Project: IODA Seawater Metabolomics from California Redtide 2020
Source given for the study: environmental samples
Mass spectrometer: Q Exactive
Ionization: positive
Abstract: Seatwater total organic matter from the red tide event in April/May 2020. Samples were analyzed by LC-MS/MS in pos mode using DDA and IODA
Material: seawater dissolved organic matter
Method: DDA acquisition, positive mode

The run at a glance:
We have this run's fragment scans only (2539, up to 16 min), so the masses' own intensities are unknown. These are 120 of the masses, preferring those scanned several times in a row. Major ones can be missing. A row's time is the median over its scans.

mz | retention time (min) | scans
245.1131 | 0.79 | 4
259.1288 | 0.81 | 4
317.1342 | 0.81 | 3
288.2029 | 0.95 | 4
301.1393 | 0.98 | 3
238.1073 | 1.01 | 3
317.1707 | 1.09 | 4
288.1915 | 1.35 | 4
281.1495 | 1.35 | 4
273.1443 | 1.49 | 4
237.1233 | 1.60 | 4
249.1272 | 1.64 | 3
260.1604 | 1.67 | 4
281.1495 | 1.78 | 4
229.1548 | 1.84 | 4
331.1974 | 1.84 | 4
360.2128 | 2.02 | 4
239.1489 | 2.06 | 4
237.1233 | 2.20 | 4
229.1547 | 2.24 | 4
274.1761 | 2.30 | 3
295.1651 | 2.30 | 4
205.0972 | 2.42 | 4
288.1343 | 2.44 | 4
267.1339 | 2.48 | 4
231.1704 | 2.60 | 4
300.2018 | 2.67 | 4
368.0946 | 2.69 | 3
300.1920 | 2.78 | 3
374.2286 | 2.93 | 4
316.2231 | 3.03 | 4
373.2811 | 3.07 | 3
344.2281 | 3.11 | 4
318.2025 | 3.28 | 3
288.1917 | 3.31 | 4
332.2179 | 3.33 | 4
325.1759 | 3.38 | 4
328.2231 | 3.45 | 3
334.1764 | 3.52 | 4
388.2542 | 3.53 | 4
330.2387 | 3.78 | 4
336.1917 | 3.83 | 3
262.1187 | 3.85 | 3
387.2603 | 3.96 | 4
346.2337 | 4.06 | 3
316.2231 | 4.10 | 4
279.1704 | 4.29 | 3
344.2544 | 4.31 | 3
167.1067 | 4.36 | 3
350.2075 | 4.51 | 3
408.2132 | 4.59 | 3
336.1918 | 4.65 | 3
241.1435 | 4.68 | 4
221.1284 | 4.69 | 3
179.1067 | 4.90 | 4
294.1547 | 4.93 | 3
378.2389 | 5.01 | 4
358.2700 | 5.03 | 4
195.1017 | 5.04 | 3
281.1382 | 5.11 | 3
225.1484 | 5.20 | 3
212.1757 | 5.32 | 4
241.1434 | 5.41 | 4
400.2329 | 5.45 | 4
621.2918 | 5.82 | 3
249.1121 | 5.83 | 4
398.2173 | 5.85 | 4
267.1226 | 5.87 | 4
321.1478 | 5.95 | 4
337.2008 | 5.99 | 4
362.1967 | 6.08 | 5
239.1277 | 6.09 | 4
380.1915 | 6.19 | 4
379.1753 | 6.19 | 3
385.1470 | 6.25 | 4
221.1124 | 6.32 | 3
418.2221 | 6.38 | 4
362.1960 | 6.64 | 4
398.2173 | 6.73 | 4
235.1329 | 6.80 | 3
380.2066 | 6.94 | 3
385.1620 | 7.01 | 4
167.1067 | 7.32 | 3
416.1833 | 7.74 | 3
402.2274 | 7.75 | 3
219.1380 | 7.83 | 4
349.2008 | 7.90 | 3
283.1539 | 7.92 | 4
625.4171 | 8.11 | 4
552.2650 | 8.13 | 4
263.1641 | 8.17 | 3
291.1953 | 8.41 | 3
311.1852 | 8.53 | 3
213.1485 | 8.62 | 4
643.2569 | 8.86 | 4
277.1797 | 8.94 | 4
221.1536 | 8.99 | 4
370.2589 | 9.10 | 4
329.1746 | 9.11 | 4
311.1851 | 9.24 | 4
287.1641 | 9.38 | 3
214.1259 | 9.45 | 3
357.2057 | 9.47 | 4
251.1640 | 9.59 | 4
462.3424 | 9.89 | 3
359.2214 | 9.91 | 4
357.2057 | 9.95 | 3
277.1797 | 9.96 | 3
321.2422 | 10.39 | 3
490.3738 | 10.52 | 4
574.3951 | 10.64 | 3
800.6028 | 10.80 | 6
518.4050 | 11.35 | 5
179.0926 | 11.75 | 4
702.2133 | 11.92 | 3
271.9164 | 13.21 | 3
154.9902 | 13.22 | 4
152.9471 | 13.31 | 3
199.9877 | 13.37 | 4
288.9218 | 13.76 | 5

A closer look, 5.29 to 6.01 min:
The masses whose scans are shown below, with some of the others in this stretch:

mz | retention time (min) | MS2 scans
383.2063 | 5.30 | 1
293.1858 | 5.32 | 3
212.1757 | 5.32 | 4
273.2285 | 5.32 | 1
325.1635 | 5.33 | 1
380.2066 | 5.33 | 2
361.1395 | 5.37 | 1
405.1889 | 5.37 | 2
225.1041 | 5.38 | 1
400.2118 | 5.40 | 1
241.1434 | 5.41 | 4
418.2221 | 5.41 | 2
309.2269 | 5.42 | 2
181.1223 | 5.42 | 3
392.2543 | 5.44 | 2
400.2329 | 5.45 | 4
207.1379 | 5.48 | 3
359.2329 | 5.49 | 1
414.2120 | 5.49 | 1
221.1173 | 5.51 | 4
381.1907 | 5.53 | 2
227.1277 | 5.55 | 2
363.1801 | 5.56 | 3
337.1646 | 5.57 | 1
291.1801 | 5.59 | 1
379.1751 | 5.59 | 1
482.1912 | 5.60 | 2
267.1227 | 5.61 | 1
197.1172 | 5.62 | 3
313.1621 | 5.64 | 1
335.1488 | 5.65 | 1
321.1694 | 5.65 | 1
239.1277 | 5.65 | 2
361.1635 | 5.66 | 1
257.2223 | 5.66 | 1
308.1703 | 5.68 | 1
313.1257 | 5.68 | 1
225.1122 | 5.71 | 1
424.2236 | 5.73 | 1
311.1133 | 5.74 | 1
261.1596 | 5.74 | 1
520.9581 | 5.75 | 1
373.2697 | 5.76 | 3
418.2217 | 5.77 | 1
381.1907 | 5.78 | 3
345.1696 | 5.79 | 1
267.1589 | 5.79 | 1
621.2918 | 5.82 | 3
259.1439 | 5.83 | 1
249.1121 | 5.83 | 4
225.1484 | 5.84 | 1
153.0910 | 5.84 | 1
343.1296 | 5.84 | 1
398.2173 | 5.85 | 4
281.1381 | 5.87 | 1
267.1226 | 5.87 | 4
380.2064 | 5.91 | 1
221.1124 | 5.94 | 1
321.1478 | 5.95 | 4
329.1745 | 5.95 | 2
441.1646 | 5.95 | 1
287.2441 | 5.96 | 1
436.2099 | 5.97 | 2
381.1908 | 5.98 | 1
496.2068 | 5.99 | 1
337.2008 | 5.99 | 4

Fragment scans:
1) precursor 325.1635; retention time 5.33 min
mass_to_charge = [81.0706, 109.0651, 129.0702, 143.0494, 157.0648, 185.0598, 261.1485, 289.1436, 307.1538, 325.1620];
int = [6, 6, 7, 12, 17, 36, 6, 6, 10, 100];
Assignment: Mass differences fit H2O to 307.1538, 2 H2O to 289.1436, CH2O2 + H2O to 261.1485. Fragments with one fitting formula: 129.0702 C10H9+, 109.0651 C7H9O+.

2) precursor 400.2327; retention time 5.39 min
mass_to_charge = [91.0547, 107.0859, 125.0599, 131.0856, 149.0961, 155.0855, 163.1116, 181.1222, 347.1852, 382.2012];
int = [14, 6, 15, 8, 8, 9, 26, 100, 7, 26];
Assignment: Ion C20H34NO7+, likely [M+NH4]+ of C20H30O7; structure open. Confidence 0.82.
Peak formulas, by exact mass:
347.1852 C20H27O5+
181.1222 C11H17O2+
163.1116 C11H15O+
155.0855 C12H11+
149.0961 C10H13O+
125.0599 C7H9O2+
107.0859 C8H11+
91.0547 C7H7+

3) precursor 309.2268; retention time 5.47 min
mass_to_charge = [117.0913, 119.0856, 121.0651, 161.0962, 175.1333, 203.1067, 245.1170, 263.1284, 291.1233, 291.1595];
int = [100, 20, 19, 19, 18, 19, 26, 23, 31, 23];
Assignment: Fragments with one fitting formula: 121.0651 C8H9O+, 117.0913 C6H13O2+.

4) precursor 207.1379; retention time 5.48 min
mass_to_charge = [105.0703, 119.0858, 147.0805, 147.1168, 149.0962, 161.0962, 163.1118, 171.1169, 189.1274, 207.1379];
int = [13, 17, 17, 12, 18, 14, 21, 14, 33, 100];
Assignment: The ion is C13H19O2+. Confidence 1.00.
Peak formulas, by exact mass:
207.1379 C13H19O2+ (precursor)
189.1274 C13H17O+
171.1169 C13H15+
163.1118 C11H15O+
161.0962 C11H13O+
149.0962 C10H13O+
147.1168 C11H15+
147.0805 C10H11O+
119.0858 C9H11+
105.0703 C8H9+

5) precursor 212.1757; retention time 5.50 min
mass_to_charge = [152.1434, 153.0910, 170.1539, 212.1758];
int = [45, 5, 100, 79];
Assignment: Ion C11H22N3O+, likely [M+H]+ of C11H21N3O; structure open. Confidence 0.82.
Peak formulas, by exact mass:
212.1758 C11H22N3O+ (precursor)
170.1539 C10H20NO+
152.1434 C10H18N+

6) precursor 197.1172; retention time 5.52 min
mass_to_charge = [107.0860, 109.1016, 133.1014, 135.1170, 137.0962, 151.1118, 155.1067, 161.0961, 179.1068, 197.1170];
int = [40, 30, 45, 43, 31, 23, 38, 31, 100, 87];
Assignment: [M+H]+ of C11H16O3; probably Loliolide, CC1(C)CC(O)CC2(C)OC(=O)C=C12 or a near isomer. Confidence 0.78. Likely class: Benzofurans.
Structure candidates for C11H16O3 [M+H]+, most likely first:
Loliolide, CC1(C)CC(O)CC2(C)OC(=O)C=C12, p=0.41
none of these, p=0.59
Peak formulas, by exact mass:
197.1170 C11H17O3+ (precursor)
179.1068 C11H15O2+
161.0961 C11H13O+
155.1067 C9H15O2+
151.1118 C10H15O+
137.0962 C9H13O+
135.1170 C10H15+
109.1016 C8H13+
107.0860 C8H11+

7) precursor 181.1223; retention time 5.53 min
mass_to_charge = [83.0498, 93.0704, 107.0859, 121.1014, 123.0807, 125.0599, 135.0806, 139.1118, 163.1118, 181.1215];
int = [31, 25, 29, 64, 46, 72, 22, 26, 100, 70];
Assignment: The ion is C11H17O2+. Confidence 1.00.
Peak formulas, by exact mass:
181.1215 C11H17O2+ (precursor)
163.1118 C11H15O+
139.1118 C9H15O+
135.0806 C9H11O+
125.0599 C7H9O2+
123.0807 C8H11O+
107.0859 C8H11+
93.0704 C7H9+
83.0498 C5H7O+

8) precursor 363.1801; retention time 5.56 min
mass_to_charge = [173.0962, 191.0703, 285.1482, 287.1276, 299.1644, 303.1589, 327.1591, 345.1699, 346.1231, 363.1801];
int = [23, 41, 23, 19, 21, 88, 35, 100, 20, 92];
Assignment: The ion is C20H27O6+. Confidence 1.00.
Peak formulas, by exact mass:
363.1801 C20H27O6+ (precursor)
345.1699 C20H25O5+
327.1591 C20H23O4+
303.1589 C18H23O4+
299.1644 C19H23O3+
287.1276 C17H19O4+
285.1482 C18H21O3+
191.0703 C11H11O3+
173.0962 C12H13O+

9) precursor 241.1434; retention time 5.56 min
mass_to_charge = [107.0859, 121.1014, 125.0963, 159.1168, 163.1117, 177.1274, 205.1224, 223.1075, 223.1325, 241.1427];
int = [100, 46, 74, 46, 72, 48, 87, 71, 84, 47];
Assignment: Ion C13H21O4+, likely [M+H]+ of C13H20O4; structure open. Confidence 0.84.
Peak formulas, by exact mass:
241.1427 C13H21O4+ (precursor)
223.1325 C13H19O3+
205.1224 C13H17O2+
177.1274 C12H17O+
163.1117 C11H15O+
159.1168 C12H15+
125.0963 C8H13O+
107.0859 C8H11+

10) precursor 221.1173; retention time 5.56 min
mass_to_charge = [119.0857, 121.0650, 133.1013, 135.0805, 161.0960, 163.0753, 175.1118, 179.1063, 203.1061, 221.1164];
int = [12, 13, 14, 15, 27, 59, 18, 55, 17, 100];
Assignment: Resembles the [M+H]+ spectrum of Eremofortin B (CC(C)=C1CC2(C)C(=CC1=O)C1OC1C(O)C2C, m/z 249.1485); the precursor differs by -C2H4. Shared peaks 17, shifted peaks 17. So [M+H]+ of C13H16O3. The formula is firmer than the structure.
Peak formulas, by exact mass:
221.1164 C13H17O3+ (precursor)
203.1061 C13H15O2+
179.1063 C11H15O2+
175.1118 C12H15O+
163.0753 C10H11O2+
161.0960 C11H13O+
135.0805 C9H11O+
121.0650 C8H9O+
119.0857 C9H11+

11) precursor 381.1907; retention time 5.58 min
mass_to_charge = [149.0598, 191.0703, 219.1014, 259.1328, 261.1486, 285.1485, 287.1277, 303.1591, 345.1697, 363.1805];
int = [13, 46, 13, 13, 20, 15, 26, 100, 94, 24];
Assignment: Ion C20H29O7+, likely [M+H]+ of C20H28O7; structure open. Confidence 0.98.
Peak formulas, by exact mass:
363.1805 C20H27O6+
345.1697 C20H25O5+
303.1591 C18H23O4+
287.1277 C17H19O4+
285.1485 C18H21O3+
261.1486 C16H21O3+
259.1328 C16H19O3+
219.1014 C13H15O3+
191.0703 C11H11O3+
149.0598 C9H9O2+

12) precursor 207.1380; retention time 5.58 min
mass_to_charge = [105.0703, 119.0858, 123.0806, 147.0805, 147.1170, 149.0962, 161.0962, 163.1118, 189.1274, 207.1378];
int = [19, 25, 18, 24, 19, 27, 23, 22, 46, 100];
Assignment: Ion C13H19O2+, likely [M+H]+ of C13H18O2; structure open. Confidence 0.77.
Structure candidates for C13H18O2 [M+H]+, most likely first:
4-Oxo-b-ionone, CC(=O)C=CC1=C(C)C(=O)CCC1(C)C, p=0.07
CC1=CCC2(O1)C(C)=CC(=O)CC2(C)C, p=0.06
3,5,5-trimethyl-4-[(E)-3-oxobut-1-enyl]cyclohex-3-en-1-one, CC(=O)C=CC1=C(C)CC(=O)CC1(C)C, p=0.05
none of these, p=0.82
Peak formulas, by exact mass:
207.1378 C13H19O2+ (precursor)
189.1274 C13H17O+
163.1118 C11H15O+
161.0962 C11H13O+
149.0962 C10H13O+
147.1170 C11H15+
147.0805 C10H11O+
123.0806 C8H11O+
119.0858 C9H11+
105.0703 C8H9+

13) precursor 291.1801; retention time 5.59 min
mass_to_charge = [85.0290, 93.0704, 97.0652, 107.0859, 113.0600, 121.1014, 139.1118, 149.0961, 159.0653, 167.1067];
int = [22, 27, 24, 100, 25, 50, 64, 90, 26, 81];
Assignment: Ion C14H27O6+, likely [M+H]+ of C14H26O6; structure open. Confidence 0.88.
Peak formulas, by exact mass:
159.0653 C7H11O4+
149.0961 C10H13O+
139.1118 C9H15O+
113.0600 C6H9O2+
107.0859 C8H11+
97.0652 C6H9O+
93.0704 C7H9+
85.0290 C4H5O2+

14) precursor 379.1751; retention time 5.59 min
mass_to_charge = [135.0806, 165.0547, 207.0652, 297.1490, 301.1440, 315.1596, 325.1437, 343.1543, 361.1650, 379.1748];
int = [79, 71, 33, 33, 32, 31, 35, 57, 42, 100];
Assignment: Mass differences fit H2O to 361.1650, 2 H2O to 343.1543, 3 H2O to 325.1437, CH2O2 + H2O to 315.1596. Fragments with one fitting formula: 135.0806 C9H11O+.

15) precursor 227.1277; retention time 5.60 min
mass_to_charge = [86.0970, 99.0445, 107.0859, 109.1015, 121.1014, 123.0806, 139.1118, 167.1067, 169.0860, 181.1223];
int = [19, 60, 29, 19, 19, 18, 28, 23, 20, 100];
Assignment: Best formula C12H18O4 as [M+H]+; not identified further.
Peak formulas, by exact mass:
181.1223 C11H17O2+
169.0860 C9H13O3+
167.1067 C10H15O2+
139.1118 C9H15O+
123.0806 C8H11O+
109.1015 C8H13+
107.0859 C8H11+
99.0445 C5H7O2+

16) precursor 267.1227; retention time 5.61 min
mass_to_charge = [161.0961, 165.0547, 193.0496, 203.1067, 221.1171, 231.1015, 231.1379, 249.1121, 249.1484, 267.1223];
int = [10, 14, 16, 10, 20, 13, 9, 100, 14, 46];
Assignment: Ion C14H19O5+, likely [M+H]+ of C14H18O5; structure open. Confidence 0.89.
Peak formulas, by exact mass:
267.1223 C14H19O5+ (precursor)
249.1121 C14H17O4+
231.1015 C14H15O3+
221.1171 C13H17O3+
203.1067 C13H15O2+
193.0496 C10H9O4+
165.0547 C9H9O3+
161.0961 C11H13O+

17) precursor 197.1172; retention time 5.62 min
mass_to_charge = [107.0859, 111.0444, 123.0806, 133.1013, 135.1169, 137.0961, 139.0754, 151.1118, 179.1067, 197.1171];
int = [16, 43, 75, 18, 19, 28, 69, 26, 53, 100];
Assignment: The ion is C11H17O3+. Confidence 0.99.
Peak formulas, by exact mass:
197.1171 C11H17O3+ (precursor)
179.1067 C11H15O2+
151.1118 C10H15O+
139.0754 C8H11O2+
137.0961 C9H13O+
135.1169 C10H15+
123.0806 C8H11O+
111.0444 C6H7O2+
107.0859 C8H11+

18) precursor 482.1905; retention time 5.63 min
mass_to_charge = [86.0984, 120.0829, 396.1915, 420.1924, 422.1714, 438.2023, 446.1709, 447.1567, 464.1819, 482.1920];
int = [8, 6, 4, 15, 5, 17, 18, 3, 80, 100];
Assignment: Ion C25H28N3O7+, likely [M+H]+ of C25H27N3O7; structure open. Confidence 0.72. Likely class: Tetrapyrroles and derivatives.
Peak formulas, by exact mass:
482.1920 C25H28N3O7+ (precursor)
464.1819 C25H26N3O6+
447.1567 C25H23N2O6+
446.1709 C25H24N3O5+
438.2023 C24H28N3O5+
422.1714 C23H24N3O5+
420.1924 C24H26N3O4+
396.1915 C22H26N3O4+

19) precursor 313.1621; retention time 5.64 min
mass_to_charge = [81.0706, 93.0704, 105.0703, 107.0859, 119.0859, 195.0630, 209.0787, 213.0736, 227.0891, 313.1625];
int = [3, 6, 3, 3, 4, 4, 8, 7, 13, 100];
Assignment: Appears at about the same time as scan 13, and together they fit one molecule, C14H26O6, as [M+H]+ there and [M+Na]+ here. From this scan alone: Fragments with one fitting formula: 119.0859 C9H11+, 107.0859 C8H11+, 105.0703 C8H9+, 93.0704 C7H9+. Candidate ion formulas, none certain: C14H26NaO6+, score 0.26.

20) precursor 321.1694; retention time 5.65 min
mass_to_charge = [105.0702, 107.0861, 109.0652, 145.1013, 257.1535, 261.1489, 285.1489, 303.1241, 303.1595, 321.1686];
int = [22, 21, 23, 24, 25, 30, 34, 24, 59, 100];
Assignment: Level 4: C18H24O5 | [M+H]+.
Peak formulas, by exact mass:
321.1686 C18H25O5+ (precursor)
303.1595 C18H23O4+
285.1489 C18H21O3+
261.1489 C16H21O3+
257.1535 C17H21O2+
109.0652 C7H9O+
107.0861 C8H11+
105.0702 C8H9+

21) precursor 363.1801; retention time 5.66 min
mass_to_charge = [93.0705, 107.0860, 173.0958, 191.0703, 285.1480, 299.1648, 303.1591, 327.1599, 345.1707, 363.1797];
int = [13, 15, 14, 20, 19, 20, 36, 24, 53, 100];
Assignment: Precursor ion composition C20H27O6+; no structure assigned.
Peak formulas, by exact mass:
363.1797 C20H27O6+ (precursor)
345.1707 C20H25O5+
327.1599 C20H23O4+
303.1591 C18H23O4+
299.1648 C19H23O3+
285.1480 C18H21O3+
191.0703 C11H11O3+
173.0958 C12H13O+
107.0860 C8H11+
93.0705 C7H9+

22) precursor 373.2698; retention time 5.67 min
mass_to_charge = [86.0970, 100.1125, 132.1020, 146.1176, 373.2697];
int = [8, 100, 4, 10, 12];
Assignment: Ion C19H37N2O5+, likely [M+H]+ of C19H36N2O5; structure open. Confidence 0.94.
Peak formulas, by exact mass:
373.2697 C19H37N2O5+ (precursor)
146.1176 C7H16NO2+
132.1020 C6H14NO2+
100.1125 C6H14N+
86.0970 C5H12N+

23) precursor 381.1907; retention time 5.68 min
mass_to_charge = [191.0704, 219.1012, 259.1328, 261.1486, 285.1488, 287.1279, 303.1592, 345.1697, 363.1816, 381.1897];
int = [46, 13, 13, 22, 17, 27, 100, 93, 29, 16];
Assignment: Ion C20H29O7+, likely [M+H]+ of C20H28O7; structure open. Confidence 0.96.
Peak formulas, by exact mass:
381.1897 C20H29O7+ (precursor)
363.1816 C20H27O6+
345.1697 C20H25O5+
303.1592 C18H23O4+
287.1279 C17H19O4+
285.1488 C18H21O3+
261.1486 C16H21O3+
259.1328 C16H19O3+
219.1012 C13H15O3+
191.0704 C11H11O3+

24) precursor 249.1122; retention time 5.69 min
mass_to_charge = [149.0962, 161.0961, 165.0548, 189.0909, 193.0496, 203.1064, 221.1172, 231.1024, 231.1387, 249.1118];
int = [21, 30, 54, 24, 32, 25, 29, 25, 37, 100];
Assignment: The ion is C14H17O4+. Confidence 0.99.
Peak formulas, by exact mass:
249.1118 C14H17O4+ (precursor)
231.1024 C14H15O3+
221.1172 C13H17O3+
203.1064 C13H15O2+
193.0496 C10H9O4+
189.0909 C12H13O2+
165.0548 C9H9O3+
161.0961 C11H13O+
149.0962 C10H13O+

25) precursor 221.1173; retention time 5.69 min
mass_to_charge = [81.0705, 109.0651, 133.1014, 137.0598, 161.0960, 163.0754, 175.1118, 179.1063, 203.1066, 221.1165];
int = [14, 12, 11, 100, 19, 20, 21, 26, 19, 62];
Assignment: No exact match. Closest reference: Dihydroartemisinin, CC1CCC2C(C)C(O)OC3OC4(C)CCC1C32OO4 ([M+H-2H2O]+ 249.1485), shifted by -28.0313 (-C2H4). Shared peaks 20, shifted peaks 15. Ion formula C13H17O3+. Treat the relationship as a lead only.
Peak formulas, by exact mass:
221.1165 C13H17O3+ (precursor)
203.1066 C13H15O2+
179.1063 C11H15O2+
175.1118 C12H15O+
163.0754 C10H11O2+
161.0960 C11H13O+
137.0598 C8H9O2+
109.0651 C7H9O+
81.0705 C6H9+

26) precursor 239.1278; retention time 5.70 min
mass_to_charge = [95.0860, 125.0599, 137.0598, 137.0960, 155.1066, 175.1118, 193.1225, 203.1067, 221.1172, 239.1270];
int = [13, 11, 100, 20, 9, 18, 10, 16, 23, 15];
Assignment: The ion is C13H19O4+. Confidence 1.00.
Peak formulas, by exact mass:
239.1270 C13H19O4+ (precursor)
221.1172 C13H17O3+
203.1067 C13H15O2+
193.1225 C12H17O2+
175.1118 C12H15O+
155.1066 C9H15O2+
137.0960 C9H13O+
137.0598 C8H9O2+
125.0599 C7H9O2+
95.0860 C7H11+

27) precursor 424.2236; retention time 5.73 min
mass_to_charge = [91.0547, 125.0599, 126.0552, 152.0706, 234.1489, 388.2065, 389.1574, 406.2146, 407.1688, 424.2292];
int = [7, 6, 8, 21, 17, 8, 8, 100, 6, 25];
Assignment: Ion C23H35ClNO4+, likely [M+H]+ of C23H34ClNO4; structure open. A better scan would help confirm this. Confidence 0.72.
Peak formulas, by exact mass:
424.2292 C23H35ClNO4+ (precursor)
406.2146 C23H33ClNO3+
234.1489 C14H20NO2+
152.0706 C8H10NO2+
126.0552 C6H8NO2+
125.0599 C7H9O2+
91.0547 C7H7+

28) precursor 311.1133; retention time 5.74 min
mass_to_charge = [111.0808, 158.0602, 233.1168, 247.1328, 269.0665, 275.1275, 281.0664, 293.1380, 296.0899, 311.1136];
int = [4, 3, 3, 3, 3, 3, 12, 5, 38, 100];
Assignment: Fragments with one fitting formula: 111.0808 C7H11O+. Candidate ion formulas, none certain: C16H15N4O3+, score 0.10; C15H19O7+, score 0.10.

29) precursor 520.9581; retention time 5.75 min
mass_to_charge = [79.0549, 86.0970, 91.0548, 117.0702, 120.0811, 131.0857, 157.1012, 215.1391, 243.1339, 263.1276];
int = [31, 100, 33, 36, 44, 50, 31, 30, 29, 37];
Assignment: Fragments with one fitting formula: 157.1012 C12H13+, 120.0811 C8H10N+, 117.0702 C9H9+, 91.0548 C7H7+, 86.0970 C5H12N+, 79.0549 C6H7+.

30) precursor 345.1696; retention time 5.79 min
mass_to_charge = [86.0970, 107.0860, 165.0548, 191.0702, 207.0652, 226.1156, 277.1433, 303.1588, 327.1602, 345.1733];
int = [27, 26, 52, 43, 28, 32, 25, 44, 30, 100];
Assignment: Mass differences fit H2O to 327.1602, C2H2O to 303.1588. Fragments with one fitting formula: 107.0860 C8H11+, 86.0970 C5H12N+.

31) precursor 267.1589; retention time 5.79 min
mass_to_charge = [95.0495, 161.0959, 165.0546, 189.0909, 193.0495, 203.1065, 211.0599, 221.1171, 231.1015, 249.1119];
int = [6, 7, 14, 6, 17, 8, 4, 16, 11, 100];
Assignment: The ion is C15H23O4+. Much of the strong signal is not assigned to this ion.

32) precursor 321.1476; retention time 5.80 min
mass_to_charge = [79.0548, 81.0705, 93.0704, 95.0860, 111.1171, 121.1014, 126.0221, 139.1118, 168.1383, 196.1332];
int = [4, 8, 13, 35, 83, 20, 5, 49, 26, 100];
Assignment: Tentative composition C13H25N2O5S+. Confidence 0.70. Likely class: Carboxylic acids and derivatives.
Structure candidates for C13H24N2O5S [M+H]+, most likely first:
CCCCCCC=CC(=O)NCC(=O)NCCS(=O)(=O)O (in silico), p=0.14
none of these, p=0.86
Peak formulas, by exact mass:
196.1332 C11H18NO2+
168.1383 C10H18NO+
139.1118 C9H15O+
126.0221 C2H8NO3S+
111.1171 C8H15+
95.0860 C7H11+
93.0704 C7H9+
81.0705 C6H9+
79.0548 C6H7+

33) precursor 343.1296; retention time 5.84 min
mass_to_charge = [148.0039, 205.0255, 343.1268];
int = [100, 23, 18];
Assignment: Ion C13H24N2NaO5S+, likely [M+Na]+ of C13H24N2O5S; structure open. Confidence 0.86. Likely class: Carboxylic acids and derivatives.
Structure candidates for C13H24N2O5S [M+Na]+, most likely first:
CCCCCCC=CC(=O)NCC(=O)NCCS(=O)(=O)O (in silico), p=0.15
none of these, p=0.85
Peak formulas, by exact mass:
343.1268 C13H24N2NaO5S+ (precursor)
205.0255 C4H10N2NaO4S+

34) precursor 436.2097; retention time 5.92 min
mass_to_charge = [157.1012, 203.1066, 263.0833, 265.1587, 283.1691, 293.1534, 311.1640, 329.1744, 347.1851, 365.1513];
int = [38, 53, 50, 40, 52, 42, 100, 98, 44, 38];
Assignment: Likely calcium adduct ion: CaC17H36N2O8+. Confidence 0.63.

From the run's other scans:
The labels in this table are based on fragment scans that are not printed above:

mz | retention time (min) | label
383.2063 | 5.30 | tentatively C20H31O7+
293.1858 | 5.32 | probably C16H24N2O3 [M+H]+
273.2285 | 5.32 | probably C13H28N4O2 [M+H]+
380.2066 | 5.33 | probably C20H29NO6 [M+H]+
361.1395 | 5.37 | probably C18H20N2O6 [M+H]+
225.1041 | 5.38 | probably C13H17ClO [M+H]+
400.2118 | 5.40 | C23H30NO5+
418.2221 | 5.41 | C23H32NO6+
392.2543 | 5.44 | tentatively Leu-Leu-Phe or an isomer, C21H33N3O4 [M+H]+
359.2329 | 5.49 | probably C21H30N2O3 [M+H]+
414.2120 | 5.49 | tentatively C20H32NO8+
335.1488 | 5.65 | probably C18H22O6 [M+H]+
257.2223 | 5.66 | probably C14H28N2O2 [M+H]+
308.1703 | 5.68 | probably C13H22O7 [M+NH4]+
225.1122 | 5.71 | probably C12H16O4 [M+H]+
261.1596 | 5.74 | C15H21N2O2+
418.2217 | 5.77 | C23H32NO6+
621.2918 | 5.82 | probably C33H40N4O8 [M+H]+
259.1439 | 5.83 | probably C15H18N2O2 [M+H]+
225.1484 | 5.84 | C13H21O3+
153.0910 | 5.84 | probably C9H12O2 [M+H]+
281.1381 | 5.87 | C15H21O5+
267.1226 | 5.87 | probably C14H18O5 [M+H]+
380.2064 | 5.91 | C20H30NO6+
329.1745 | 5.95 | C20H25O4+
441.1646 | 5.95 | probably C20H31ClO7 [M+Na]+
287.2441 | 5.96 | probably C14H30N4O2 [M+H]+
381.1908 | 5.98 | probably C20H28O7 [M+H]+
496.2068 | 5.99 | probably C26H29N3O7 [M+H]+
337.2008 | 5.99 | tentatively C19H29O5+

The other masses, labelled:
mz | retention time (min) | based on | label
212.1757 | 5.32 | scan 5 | probably C11H21N3O [M+H]+
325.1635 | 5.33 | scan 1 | unlabelled
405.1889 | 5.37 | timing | probably [M+Na]+ of the molecule that gives 400.2329 (C20H30O7)
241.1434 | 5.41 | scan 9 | probably C13H20O4 [M+H]+
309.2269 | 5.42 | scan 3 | unlabelled
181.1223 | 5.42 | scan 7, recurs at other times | C11H17O2+ (perhaps background, or a peak's tail)
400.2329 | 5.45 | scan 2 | probably C20H30O7 [M+NH4]+
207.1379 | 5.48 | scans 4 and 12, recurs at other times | probably C13H18O2 [M+H]+ (perhaps background, or a peak's tail)
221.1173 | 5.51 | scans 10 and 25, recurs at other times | probably C13H16O3 [M+H]+ (perhaps background, or a peak's tail)
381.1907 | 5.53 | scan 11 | probably C20H28O7 [M+H]+
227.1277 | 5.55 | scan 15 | probably C12H18O4 [M+H]+
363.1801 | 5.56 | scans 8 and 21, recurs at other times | C20H27O6+ (perhaps background, or a peak's tail)
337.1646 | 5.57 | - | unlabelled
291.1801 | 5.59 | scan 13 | probably C14H26O6 [M+H]+
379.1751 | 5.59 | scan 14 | unlabelled
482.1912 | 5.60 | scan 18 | probably C25H27N3O7 [M+H]+
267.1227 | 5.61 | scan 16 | probably C14H18O5 [M+H]+
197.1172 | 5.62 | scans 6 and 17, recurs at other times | likely Loliolide or an isomer, C11H16O3 [M+H]+ (perhaps background, or a peak's tail)
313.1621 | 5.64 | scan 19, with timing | probably [M+Na]+ of the molecule that gives 291.1801 (C14H26O6)
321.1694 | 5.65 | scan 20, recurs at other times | probably C18H24O5 [M+H]+ (perhaps background, or a peak's tail)
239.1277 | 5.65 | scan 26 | C13H19O4+
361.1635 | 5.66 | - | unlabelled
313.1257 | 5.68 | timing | probably [M+Na]+ of the molecule that gives 308.1703 (C13H22O7)
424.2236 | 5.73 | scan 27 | probably C23H34ClNO4 [M+H]+
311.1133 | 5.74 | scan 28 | unlabelled
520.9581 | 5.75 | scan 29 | unlabelled
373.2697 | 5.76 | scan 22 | probably C19H36N2O5 [M+H]+
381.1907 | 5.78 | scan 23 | probably C20H28O7 [M+H]+
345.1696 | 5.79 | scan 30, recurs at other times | unlabelled (perhaps background, or a peak's tail)
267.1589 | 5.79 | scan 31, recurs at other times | probably C15H23O4+ (the spectrum may be mixed) (perhaps background, or a peak's tail)
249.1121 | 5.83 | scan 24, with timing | probably [M+H-H2O]+ of the molecule that gives 267.1226 (C14H18O5)
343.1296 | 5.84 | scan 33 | probably C13H24N2O5S [M+Na]+
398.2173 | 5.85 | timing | probably [M+NH4]+ of the molecule that gives 381.1907 (C20H28O7)
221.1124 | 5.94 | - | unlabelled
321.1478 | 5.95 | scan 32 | tentatively C13H25N2O5S+
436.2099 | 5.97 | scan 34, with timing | probably [M+NH4]+ of the molecule that gives 441.1646 (C20H31ClO7)

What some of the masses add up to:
- At 5.45 min, 2 masses probably come from one molecule, C20H30O7: 400.2329 [M+NH4]+ and 405.1889 [M+Na]+.
- At 5.59 min, 2 masses probably come from one molecule, C14H26O6: 291.1801 [M+H]+ and 313.1621 [M+Na]+.
- At 5.68 min, 2 masses probably come from one molecule, C13H22O7: 308.1703 [M+NH4]+ and 313.1257 [M+Na]+.
- At 5.78 min, 2 masses probably come from one molecule, C20H28O7: 381.1907 [M+H]+ and 398.2173 [M+NH4]+.
- At 5.87 min, 2 masses probably come from one molecule, C14H18O5: 267.1226 [M+H]+ and 249.1121 [M+H-H2O]+.
- At 5.95 min, 2 masses probably come from one molecule, C20H31ClO7: 441.1646 [M+Na]+ and 436.2099 [M+NH4]+.